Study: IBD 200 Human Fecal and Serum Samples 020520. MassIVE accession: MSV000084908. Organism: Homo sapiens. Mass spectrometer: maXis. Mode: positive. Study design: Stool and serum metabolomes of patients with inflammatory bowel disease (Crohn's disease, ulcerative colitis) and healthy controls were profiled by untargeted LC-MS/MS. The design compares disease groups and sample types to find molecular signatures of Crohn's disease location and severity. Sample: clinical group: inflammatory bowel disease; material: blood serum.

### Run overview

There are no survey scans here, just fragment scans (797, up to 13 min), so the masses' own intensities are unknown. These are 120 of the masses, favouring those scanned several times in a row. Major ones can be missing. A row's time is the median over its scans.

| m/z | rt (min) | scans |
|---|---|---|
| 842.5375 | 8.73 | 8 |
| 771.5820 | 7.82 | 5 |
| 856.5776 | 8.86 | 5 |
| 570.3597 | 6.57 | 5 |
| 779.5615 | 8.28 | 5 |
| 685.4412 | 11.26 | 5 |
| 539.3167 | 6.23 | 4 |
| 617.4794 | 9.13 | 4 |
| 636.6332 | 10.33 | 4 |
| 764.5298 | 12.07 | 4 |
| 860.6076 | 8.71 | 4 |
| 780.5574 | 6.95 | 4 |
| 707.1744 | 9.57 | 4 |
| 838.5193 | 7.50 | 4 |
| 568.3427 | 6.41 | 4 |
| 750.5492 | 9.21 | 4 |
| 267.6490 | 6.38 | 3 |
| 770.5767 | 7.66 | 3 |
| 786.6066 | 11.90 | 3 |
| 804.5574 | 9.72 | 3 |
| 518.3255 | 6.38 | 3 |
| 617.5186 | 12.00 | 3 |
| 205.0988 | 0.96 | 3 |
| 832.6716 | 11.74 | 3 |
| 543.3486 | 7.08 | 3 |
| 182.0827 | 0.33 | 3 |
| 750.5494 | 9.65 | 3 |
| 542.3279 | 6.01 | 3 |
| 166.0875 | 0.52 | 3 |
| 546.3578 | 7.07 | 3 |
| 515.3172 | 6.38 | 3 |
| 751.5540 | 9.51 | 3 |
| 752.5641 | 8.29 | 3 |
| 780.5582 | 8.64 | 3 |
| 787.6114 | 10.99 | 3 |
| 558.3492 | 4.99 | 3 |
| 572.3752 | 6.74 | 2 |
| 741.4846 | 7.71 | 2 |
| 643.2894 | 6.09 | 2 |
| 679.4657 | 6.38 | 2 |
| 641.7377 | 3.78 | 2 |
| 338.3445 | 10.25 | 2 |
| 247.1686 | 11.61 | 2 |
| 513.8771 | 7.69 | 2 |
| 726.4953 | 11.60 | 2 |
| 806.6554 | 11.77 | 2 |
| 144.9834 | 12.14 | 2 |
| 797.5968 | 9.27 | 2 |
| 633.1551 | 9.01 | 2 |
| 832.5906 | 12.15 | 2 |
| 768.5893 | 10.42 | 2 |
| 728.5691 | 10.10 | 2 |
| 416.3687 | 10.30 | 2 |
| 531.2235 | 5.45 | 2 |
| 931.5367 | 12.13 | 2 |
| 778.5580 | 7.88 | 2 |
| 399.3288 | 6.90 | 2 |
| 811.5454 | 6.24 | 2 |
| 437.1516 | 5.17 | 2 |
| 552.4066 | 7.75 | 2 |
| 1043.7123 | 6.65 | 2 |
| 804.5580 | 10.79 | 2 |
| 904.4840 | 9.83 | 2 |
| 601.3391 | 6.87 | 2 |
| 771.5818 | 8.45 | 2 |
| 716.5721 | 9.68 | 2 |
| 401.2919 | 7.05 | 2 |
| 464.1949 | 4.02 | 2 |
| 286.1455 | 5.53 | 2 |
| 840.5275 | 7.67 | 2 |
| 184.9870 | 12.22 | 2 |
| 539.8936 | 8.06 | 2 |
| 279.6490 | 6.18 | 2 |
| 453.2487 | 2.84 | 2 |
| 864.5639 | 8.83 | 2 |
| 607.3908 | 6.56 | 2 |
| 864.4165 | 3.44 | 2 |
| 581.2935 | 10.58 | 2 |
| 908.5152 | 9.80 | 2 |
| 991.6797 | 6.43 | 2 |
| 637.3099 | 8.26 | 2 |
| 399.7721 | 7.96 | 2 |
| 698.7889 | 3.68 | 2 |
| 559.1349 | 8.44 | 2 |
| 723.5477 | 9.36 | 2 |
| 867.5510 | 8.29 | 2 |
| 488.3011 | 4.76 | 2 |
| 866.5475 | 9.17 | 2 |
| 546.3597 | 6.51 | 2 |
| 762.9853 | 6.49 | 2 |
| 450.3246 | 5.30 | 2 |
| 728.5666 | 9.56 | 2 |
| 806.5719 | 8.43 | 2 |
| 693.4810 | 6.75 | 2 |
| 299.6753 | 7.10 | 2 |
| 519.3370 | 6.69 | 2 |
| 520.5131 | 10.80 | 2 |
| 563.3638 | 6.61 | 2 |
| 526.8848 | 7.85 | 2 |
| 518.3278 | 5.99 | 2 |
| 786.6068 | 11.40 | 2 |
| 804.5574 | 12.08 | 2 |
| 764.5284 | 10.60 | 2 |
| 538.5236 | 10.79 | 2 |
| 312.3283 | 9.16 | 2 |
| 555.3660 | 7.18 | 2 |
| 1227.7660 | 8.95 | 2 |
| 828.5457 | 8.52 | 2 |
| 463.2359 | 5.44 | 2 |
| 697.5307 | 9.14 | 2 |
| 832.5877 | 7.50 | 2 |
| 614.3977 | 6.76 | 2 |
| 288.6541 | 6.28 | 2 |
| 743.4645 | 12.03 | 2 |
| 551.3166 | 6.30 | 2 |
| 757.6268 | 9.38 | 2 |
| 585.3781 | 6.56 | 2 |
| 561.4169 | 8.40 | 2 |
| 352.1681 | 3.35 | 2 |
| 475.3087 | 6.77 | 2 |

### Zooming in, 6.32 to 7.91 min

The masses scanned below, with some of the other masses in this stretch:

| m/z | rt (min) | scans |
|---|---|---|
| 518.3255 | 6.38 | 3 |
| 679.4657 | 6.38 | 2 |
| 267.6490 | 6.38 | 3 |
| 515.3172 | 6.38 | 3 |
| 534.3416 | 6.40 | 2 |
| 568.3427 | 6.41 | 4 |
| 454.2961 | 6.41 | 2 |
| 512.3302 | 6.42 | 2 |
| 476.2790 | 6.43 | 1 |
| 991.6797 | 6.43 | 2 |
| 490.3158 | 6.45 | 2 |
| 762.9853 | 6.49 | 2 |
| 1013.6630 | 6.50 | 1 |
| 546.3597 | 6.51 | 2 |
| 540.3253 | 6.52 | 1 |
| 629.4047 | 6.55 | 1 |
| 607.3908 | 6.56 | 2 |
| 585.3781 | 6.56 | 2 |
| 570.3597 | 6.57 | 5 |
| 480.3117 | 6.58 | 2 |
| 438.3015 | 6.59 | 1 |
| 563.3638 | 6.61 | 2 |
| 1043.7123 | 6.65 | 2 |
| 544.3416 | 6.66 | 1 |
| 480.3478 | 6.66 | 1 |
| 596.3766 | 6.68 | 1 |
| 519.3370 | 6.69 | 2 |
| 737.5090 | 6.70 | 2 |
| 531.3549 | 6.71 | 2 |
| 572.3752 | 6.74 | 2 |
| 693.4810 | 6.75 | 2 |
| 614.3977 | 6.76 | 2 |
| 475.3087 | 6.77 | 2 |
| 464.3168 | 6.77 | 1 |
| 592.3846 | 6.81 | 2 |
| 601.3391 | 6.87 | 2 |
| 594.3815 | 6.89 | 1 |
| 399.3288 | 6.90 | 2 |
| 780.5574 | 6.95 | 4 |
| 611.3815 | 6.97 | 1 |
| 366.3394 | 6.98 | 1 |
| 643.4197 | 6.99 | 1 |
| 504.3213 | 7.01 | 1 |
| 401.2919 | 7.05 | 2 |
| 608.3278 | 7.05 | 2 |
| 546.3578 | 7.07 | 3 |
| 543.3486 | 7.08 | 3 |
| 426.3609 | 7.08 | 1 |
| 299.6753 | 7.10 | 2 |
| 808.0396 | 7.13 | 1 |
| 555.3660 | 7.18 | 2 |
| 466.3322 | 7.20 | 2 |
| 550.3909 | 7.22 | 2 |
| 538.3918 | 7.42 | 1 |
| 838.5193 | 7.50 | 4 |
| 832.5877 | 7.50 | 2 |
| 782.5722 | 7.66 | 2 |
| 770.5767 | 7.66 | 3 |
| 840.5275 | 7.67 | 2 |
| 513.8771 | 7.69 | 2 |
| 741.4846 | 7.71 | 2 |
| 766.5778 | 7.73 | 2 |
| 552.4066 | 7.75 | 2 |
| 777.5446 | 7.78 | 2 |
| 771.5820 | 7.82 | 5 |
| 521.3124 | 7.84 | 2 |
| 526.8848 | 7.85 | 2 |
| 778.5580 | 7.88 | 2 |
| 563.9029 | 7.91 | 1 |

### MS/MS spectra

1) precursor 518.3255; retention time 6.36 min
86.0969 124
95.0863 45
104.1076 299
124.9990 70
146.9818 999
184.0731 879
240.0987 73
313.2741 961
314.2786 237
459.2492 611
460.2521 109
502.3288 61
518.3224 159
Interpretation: [M+Na]+ of C24H50NO7P. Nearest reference: LPC 16:0; the fit is partial.
Peak assignments:
86.0969 C5H12N+
95.0863 C7H11+
104.1076 C5H14NO+
146.9818 C2H5NaO4P+
313.2741 C19H37O3+
459.2492 C21H41NaO7P+ (C3H9N lost)
518.3224 C24H50NNaO7P+ precursor

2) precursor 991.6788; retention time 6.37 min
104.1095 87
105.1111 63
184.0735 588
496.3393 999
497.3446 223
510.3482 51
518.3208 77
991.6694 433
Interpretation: Elutes with scan 1, and together they fit one molecule, C24H50NO7P, as [M+Na]+ there and [2M+H]+ here. The ion is then C48H101N2O14P2+.
Peak assignments:
510.3482 C25H54NO5P2+
991.6694 C48H101N2O14P2+ precursor

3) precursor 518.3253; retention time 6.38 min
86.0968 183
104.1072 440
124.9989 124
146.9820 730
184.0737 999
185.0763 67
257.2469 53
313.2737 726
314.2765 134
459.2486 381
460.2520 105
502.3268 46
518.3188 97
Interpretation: Ion formula C24H50NNaO7P+; adduct and structure open. (p = 1.00). Likely class: Glycerophospholipids.
Peak assignments:
86.0968 C5H12N+
104.1072 C5H14NO+
146.9820 C2H5NaO4P+
313.2737 C19H37O3+
459.2486 C21H41NaO7P+ (C3H9N lost)
518.3188 C24H50NNaO7P+ precursor

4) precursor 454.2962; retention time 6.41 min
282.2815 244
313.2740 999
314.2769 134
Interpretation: lysophosphatidylethanolamine; LPE 16:0; C21H44NO7P; [M+H]+.
Peak assignments:
313.2740 C19H37O3+

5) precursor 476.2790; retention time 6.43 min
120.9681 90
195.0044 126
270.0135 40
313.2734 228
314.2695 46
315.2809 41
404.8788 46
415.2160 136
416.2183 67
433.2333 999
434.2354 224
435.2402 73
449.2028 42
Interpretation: Comes out with scan 4, and together they fit one molecule, C21H44NO7P, as [M+H]+ there and [M+Na]+ here. A weak lead: LPE 16:0, C21H44NO7P, [M+Na]+. (p = 0.60).
Peak assignments:
120.9681 C2H2O4P+
313.2734 C19H37O3+
314.2695 C18H36NO3+
433.2333 C19H39NaO7P+ (C2H5N lost)

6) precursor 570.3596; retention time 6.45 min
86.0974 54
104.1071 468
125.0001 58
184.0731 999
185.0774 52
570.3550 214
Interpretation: Likely formula C30H52NO7P ([M+H]+, ion C30H53NO7P+). (p = 0.98). Likely class: Glycerophospholipids.
Peak assignments:
86.0974 C5H12N+
104.1071 C5H14NO+
125.0001 C2H6O4P+
570.3550 C30H53NO7P+ precursor

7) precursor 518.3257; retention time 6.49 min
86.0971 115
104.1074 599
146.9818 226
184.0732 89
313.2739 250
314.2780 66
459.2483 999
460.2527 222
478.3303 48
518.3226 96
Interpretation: Lipid LPC 16:0 (C24H50NO7P, [M+Na]+), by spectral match. Compound class: lysophosphatidylcholine.
Peak assignments:
86.0971 C5H12N+
104.1074 C5H14NO+
146.9818 C2H5NaO4P+
313.2739 C19H37O3+
459.2483 C21H41NaO7P+ (C3H9N lost)
518.3226 C24H50NNaO7P+ precursor

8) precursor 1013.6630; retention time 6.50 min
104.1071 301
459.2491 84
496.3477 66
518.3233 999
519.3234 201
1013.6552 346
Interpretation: Ion formula C48H100N2NaO14P2+; adduct and structure open. (p = 0.99). Likely class: Glycerophospholipids.
Peak assignments:
104.1071 C5H14NO+
1013.6552 C48H100N2NaO14P2+ precursor

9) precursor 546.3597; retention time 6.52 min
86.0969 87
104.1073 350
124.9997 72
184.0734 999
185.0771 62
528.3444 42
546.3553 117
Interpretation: Lipid: LPC 20:3 (C28H52NO7P, [M+H]+).
Peak assignments:
86.0969 C5H12N+
104.1073 C5H14NO+
124.9997 C2H6O4P+
528.3444 C28H51NO6P+ (H2O lost)
546.3553 C28H53NO7P+ precursor

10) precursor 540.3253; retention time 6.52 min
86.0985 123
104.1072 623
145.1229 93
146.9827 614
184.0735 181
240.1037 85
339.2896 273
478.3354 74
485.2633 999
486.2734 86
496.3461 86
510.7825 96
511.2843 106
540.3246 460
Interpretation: Small ions: 145.1229 C8H17O2+, 104.1072 C5H14NO+.

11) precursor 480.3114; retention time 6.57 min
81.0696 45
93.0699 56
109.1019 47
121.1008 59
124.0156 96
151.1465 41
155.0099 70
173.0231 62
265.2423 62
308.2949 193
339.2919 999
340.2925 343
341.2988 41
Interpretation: Fragments are those of a lysophosphatidylethanolamine. Mass fits LPE 18:1, C23H46NO7P, as [M+H]+.
Peak assignments:
81.0696 C6H9+
93.0699 C7H9+
109.1019 C8H13+
121.1008 C9H13+
124.0156 C2H7NO3P+
155.0099 C3H8O5P+
308.2949 C20H38NO+

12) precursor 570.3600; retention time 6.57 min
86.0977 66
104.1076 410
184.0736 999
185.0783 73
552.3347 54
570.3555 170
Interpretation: Level 3: LPC 22:5 | C30H52NO7P | [M+H]+.
Peak assignments:
104.1076 C5H14NO+
570.3555 C30H53NO7P+ precursor

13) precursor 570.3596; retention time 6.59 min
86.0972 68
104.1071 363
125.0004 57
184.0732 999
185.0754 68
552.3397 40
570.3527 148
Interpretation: Fragments are those of a lysophosphatidylcholine. Mass fits LPC 22:5, C30H52NO7P, as [M+H]+.
Peak assignments:
86.0972 C5H12N+
104.1071 C5H14NO+
125.0004 C2H6O4P+
570.3527 C30H53NO7P+ precursor

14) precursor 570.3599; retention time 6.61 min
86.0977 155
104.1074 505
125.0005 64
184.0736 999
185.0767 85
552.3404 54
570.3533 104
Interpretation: Level 3: LPC 22:5 | C30H52NO7P | [M+H]+.
Peak assignments:
104.1074 C5H14NO+
125.0005 C2H6O4P+
570.3533 C30H53NO7P+ precursor

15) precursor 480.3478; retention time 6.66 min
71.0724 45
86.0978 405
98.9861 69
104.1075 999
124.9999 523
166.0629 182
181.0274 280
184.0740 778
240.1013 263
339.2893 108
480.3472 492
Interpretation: Likely formula C24H50NO6P ([M+H]+, ion C24H51NO6P+). (p = 0.98). Likely class: Glycerophospholipids.
Peak assignments:
104.1075 C5H14NO+
124.9999 C2H6O4P+
166.0629 C5H13NO3P+
339.2893 C21H39O3+
480.3472 C24H51NO6P+ precursor

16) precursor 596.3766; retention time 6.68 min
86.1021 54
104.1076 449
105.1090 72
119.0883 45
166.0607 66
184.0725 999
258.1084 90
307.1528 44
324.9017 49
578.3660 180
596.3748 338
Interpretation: lysophosphatidylcholine; LPC 24:6; C32H54NO7P; [M+H]+.
Peak assignments:
104.1076 C5H14NO+
596.3748 C32H55NO7P+ precursor

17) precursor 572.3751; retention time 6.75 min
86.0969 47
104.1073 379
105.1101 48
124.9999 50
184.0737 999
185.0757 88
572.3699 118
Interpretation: LPC 22:4, C30H54NO7P, [M+H]+; lysophosphatidylcholine by its class-specific fragments.
Peak assignments:
86.0969 C5H12N+
104.1073 C5H14NO+
124.9999 C2H6O4P+
572.3699 C30H55NO7P+ precursor

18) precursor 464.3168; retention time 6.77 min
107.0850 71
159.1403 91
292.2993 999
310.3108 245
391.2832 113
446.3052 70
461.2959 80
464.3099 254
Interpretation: [M+H]+ of LPE O-18:2, C23H46NO6P. (p = 0.91).
Peak assignments:
107.0850 C8H11+
292.2993 C20H38N+
310.3108 C20H40NO+
446.3052 C23H45NO5P+ (H2O lost)
464.3099 C23H47NO6P+ precursor

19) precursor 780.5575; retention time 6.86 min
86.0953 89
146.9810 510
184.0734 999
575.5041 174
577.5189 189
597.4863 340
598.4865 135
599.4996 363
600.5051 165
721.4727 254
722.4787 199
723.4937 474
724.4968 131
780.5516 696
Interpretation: Ion formula C42H80NNaO8P+; adduct and structure open. (p = 0.98).
Peak assignments:
599.4996 C37H68NaO4+
723.4937 C39H73NaO8P+ (C3H7N lost)
780.5516 C42H80NNaO8P+ precursor

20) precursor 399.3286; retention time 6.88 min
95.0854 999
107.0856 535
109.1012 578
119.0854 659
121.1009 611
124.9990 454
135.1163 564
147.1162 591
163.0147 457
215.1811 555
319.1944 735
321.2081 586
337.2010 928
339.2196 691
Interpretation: Small ions: 121.1009 C9H13+, 119.0854 C9H11+, 109.1012 C8H13+, 107.0856 C8H11+, 95.0854 C7H11+.

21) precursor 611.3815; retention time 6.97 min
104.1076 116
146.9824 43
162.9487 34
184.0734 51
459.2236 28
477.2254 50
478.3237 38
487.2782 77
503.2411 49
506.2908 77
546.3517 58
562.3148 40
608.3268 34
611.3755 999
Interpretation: Small ions: 104.1076 C5H14NO+.

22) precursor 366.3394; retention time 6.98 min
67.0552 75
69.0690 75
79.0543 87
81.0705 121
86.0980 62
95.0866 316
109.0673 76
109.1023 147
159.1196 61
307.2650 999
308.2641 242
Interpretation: Best ion formula, uncertain: C23H44NO2+. The call may need more than this one scan.

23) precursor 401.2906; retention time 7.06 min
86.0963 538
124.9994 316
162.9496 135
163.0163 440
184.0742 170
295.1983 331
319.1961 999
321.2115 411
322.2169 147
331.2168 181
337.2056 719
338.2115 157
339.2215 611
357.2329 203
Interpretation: Small ions: 86.0963 C5H12N+.

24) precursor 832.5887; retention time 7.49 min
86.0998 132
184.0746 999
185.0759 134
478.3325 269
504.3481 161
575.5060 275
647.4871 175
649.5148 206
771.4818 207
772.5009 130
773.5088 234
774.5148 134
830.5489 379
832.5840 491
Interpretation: Best ion formula, uncertain: C46H84NNaO8P+. (p = 0.76).
Peak assignments:
575.5060 C37H67O4+
773.5088 C43H75NaO8P+ (C3H9N lost)
832.5840 C46H84NNaO8P+ precursor

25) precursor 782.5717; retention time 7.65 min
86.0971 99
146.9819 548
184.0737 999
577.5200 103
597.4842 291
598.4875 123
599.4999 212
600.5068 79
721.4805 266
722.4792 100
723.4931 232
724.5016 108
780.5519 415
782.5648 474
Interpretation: Best ion formula, uncertain: C42H82NNaO8P+. (p = 0.86).
Peak assignments:
86.0971 C5H12N+
146.9819 C2H5NaO4P+
599.4999 C37H68NaO4+
723.4931 C39H73NaO8P+ (C3H9N lost)
782.5648 C42H82NNaO8P+ precursor

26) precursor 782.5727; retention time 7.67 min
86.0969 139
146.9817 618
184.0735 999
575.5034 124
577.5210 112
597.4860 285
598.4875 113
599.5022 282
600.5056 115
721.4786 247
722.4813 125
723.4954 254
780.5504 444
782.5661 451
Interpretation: Best ion formula, uncertain: C42H82NNaO8P+. (p = 0.86).
Peak assignments:
86.0969 C5H12N+
146.9817 C2H5NaO4P+
577.5210 C37H69O4+
723.4954 C39H73NaO8P+ (C3H9N lost)
782.5661 C42H82NNaO8P+ precursor

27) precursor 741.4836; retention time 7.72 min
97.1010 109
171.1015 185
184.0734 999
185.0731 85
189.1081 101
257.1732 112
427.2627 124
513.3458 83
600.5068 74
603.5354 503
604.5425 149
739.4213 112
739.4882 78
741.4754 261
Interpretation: Small ions: 97.1010 C7H13+.

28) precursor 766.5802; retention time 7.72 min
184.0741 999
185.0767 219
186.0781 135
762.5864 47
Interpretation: Ion formula C44H81NO7P+; adduct and structure open. (p = 0.96) Likely class: Glycerophospholipids. A better scan would help confirm this.

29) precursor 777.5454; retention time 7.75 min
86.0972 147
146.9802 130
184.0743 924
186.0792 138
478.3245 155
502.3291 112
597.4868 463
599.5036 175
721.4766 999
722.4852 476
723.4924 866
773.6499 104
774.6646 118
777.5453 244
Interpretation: Mass differences fit C4H8 to 721.4766. Small ions: 86.0972 C5H12N+.

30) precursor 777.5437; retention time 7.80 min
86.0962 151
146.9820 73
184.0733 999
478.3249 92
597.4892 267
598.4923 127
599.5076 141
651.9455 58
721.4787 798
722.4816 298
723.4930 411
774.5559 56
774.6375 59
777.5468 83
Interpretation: Mass differences fit C4H8 to 721.4787. Small ions: 86.0962 C5H12N+.

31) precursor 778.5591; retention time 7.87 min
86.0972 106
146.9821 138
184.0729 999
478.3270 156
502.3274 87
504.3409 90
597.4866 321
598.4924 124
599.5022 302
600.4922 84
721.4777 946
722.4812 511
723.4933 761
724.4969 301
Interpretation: Small ions: 86.0972 C5H12N+.

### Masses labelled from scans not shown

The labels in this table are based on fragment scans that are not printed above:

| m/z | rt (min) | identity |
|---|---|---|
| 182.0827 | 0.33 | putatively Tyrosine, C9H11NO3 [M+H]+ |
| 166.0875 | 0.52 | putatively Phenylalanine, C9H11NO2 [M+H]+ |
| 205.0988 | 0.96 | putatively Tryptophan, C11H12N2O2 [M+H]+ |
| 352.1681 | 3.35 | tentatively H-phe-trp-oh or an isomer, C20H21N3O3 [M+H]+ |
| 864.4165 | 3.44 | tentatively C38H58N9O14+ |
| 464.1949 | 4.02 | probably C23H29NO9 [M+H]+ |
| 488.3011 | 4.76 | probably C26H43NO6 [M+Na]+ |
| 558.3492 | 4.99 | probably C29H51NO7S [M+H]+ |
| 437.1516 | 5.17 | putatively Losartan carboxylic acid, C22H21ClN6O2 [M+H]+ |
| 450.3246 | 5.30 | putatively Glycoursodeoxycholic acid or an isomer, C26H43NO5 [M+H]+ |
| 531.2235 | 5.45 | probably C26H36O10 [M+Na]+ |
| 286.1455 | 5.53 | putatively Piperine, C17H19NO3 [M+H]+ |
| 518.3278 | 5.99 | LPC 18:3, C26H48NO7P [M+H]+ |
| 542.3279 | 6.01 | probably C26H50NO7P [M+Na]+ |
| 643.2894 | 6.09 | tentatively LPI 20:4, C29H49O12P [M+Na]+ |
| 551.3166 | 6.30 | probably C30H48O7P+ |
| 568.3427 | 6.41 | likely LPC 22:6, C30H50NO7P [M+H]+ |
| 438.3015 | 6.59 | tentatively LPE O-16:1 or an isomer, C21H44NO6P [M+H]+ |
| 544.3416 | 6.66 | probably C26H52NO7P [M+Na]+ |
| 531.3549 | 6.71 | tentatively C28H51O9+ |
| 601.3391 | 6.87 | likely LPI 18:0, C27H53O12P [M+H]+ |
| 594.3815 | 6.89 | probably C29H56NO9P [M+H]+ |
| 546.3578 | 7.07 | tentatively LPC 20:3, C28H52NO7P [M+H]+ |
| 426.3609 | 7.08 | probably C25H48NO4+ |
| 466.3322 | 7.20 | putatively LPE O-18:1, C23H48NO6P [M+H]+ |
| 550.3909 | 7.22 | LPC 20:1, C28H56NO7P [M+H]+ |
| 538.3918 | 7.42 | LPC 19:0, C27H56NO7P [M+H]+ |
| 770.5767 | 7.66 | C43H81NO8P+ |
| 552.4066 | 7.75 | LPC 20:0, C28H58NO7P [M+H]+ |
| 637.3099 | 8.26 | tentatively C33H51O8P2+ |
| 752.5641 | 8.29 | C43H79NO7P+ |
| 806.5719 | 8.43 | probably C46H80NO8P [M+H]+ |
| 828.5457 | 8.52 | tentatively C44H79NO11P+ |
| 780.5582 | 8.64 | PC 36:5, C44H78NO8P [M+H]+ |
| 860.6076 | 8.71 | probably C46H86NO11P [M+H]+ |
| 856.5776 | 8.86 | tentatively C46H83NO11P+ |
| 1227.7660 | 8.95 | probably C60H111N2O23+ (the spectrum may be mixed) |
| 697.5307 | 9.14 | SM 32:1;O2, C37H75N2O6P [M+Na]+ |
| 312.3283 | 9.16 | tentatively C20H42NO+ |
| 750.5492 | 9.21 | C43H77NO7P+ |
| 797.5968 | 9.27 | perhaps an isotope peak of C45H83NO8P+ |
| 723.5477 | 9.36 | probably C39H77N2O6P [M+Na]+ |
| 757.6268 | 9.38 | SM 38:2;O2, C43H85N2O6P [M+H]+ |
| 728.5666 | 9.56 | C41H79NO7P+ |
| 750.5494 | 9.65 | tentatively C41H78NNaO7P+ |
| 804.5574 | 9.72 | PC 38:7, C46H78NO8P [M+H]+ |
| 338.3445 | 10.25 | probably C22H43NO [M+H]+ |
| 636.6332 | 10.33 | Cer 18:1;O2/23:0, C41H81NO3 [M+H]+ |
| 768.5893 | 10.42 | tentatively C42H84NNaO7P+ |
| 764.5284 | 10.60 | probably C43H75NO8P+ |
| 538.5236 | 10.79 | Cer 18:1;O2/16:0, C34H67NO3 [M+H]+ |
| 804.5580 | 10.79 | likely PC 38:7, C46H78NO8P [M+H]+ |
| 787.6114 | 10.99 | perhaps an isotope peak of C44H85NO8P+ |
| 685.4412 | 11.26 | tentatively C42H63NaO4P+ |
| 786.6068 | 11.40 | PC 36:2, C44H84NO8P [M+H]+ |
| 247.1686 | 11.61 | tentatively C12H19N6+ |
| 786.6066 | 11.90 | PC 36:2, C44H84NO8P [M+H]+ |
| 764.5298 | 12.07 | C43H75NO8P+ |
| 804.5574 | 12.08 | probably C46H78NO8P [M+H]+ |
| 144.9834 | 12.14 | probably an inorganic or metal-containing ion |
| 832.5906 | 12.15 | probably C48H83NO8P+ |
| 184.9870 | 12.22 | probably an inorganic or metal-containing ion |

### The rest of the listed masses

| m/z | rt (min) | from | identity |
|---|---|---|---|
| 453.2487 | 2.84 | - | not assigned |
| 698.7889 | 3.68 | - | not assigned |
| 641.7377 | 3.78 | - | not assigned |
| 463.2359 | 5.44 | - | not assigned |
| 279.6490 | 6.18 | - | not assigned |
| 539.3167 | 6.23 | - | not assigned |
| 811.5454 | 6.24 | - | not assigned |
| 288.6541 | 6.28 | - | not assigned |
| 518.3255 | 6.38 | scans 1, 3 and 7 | putatively LPC 16:0, C24H50NO7P [M+Na]+ |
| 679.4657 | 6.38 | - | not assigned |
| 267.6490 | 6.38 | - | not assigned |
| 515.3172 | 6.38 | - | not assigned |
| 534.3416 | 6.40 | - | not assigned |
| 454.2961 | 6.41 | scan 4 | LPE 16:0, C21H44NO7P [M+H]+ |
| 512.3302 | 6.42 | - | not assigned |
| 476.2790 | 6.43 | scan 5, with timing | probably [M+Na]+ of the molecule that gives 454.2961 (LPE 16:0) |
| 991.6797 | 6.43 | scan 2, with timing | probably [2M+H]+ of the molecule that gives 518.3255 (putatively LPC 16:0) |
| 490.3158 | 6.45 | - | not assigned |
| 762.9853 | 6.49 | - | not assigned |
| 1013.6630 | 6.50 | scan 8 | C48H100N2NaO14P2+ |
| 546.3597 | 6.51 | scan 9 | LPC 20:3, C28H52NO7P [M+H]+ |
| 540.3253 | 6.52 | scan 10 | not assigned |
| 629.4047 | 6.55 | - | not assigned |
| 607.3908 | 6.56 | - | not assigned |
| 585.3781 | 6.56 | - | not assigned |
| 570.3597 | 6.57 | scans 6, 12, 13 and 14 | LPC 22:5, C30H52NO7P [M+H]+ |
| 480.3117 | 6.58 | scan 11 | LPE 18:1, C23H46NO7P [M+H]+ |
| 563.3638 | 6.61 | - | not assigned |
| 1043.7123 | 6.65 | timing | probably [2M+H]+ of the molecule that gives 544.3416 (C26H52NO7P) |
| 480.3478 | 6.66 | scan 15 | probably C24H50NO6P [M+H]+ |
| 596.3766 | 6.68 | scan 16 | LPC 24:6, C32H54NO7P [M+H]+ |
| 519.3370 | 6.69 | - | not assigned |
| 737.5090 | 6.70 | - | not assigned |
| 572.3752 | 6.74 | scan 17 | LPC 22:4, C30H54NO7P [M+H]+ |
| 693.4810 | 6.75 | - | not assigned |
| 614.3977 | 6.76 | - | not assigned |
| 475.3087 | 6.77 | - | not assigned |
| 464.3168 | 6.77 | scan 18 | LPE O-18:2, C23H46NO6P [M+H]+ |
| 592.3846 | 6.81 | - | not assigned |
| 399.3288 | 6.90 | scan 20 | not assigned |
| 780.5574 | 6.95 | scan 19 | C42H80NNaO8P+ |
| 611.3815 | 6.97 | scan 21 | not assigned |
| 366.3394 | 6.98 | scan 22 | tentatively C23H44NO2+ |
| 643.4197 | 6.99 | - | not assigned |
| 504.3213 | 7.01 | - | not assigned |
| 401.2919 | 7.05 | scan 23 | not assigned |
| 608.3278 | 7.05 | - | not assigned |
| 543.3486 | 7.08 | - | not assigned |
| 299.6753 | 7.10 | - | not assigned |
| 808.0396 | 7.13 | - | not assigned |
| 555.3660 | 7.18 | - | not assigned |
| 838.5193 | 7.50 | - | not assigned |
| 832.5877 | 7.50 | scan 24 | tentatively C46H84NNaO8P+ |
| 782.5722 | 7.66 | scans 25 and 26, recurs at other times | tentatively C42H82NNaO8P+ (perhaps background, or a peak's tail) |
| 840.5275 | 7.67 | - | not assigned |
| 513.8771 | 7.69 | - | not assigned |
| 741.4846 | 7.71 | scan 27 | not assigned |
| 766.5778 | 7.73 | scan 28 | probably C44H81NO7P+ |
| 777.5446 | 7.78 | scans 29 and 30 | not assigned |
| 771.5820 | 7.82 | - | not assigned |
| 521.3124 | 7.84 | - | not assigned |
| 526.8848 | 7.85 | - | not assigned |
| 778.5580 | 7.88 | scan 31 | not assigned |
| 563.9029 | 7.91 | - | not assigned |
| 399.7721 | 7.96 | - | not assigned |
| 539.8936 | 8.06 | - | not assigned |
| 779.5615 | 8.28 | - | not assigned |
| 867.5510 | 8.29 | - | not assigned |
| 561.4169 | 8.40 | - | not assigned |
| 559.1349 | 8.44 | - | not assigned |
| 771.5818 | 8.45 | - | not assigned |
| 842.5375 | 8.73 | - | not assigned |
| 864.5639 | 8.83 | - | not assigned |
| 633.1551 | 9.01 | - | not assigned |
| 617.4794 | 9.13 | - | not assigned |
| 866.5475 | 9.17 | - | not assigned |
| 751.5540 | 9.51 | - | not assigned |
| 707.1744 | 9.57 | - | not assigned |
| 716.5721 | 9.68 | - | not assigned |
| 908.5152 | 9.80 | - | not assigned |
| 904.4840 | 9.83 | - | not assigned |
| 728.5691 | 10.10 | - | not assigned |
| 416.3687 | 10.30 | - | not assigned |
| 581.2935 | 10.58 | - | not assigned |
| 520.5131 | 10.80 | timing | probably [M+H-H2O]+ of the molecule that gives 538.5236 (Cer 18:1;O2/16:0) |
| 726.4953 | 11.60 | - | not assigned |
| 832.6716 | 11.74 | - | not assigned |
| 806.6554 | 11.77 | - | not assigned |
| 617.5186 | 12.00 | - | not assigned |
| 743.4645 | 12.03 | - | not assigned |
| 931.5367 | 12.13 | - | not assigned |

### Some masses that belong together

- At 6.38 min, 2 masses probably come from one molecule, putatively LPC 16:0 (C24H50NO7P): 518.3255 [M+Na]+ and 991.6797 [2M+H]+.
- At 6.41 min, 2 masses probably come from one molecule, LPE 16:0 (C21H44NO7P): 454.2961 [M+H]+ and 476.2790 [M+Na]+.
- At 6.66 min, 2 masses probably come from one molecule, C26H52NO7P: 544.3416 [M+Na]+ and 1043.7123 [2M+H]+.
- At 10.79 min, 2 masses probably come from one molecule, Cer 18:1;O2/16:0 (C34H67NO3): 538.5236 [M+H]+ and 520.5131 [M+H-H2O]+.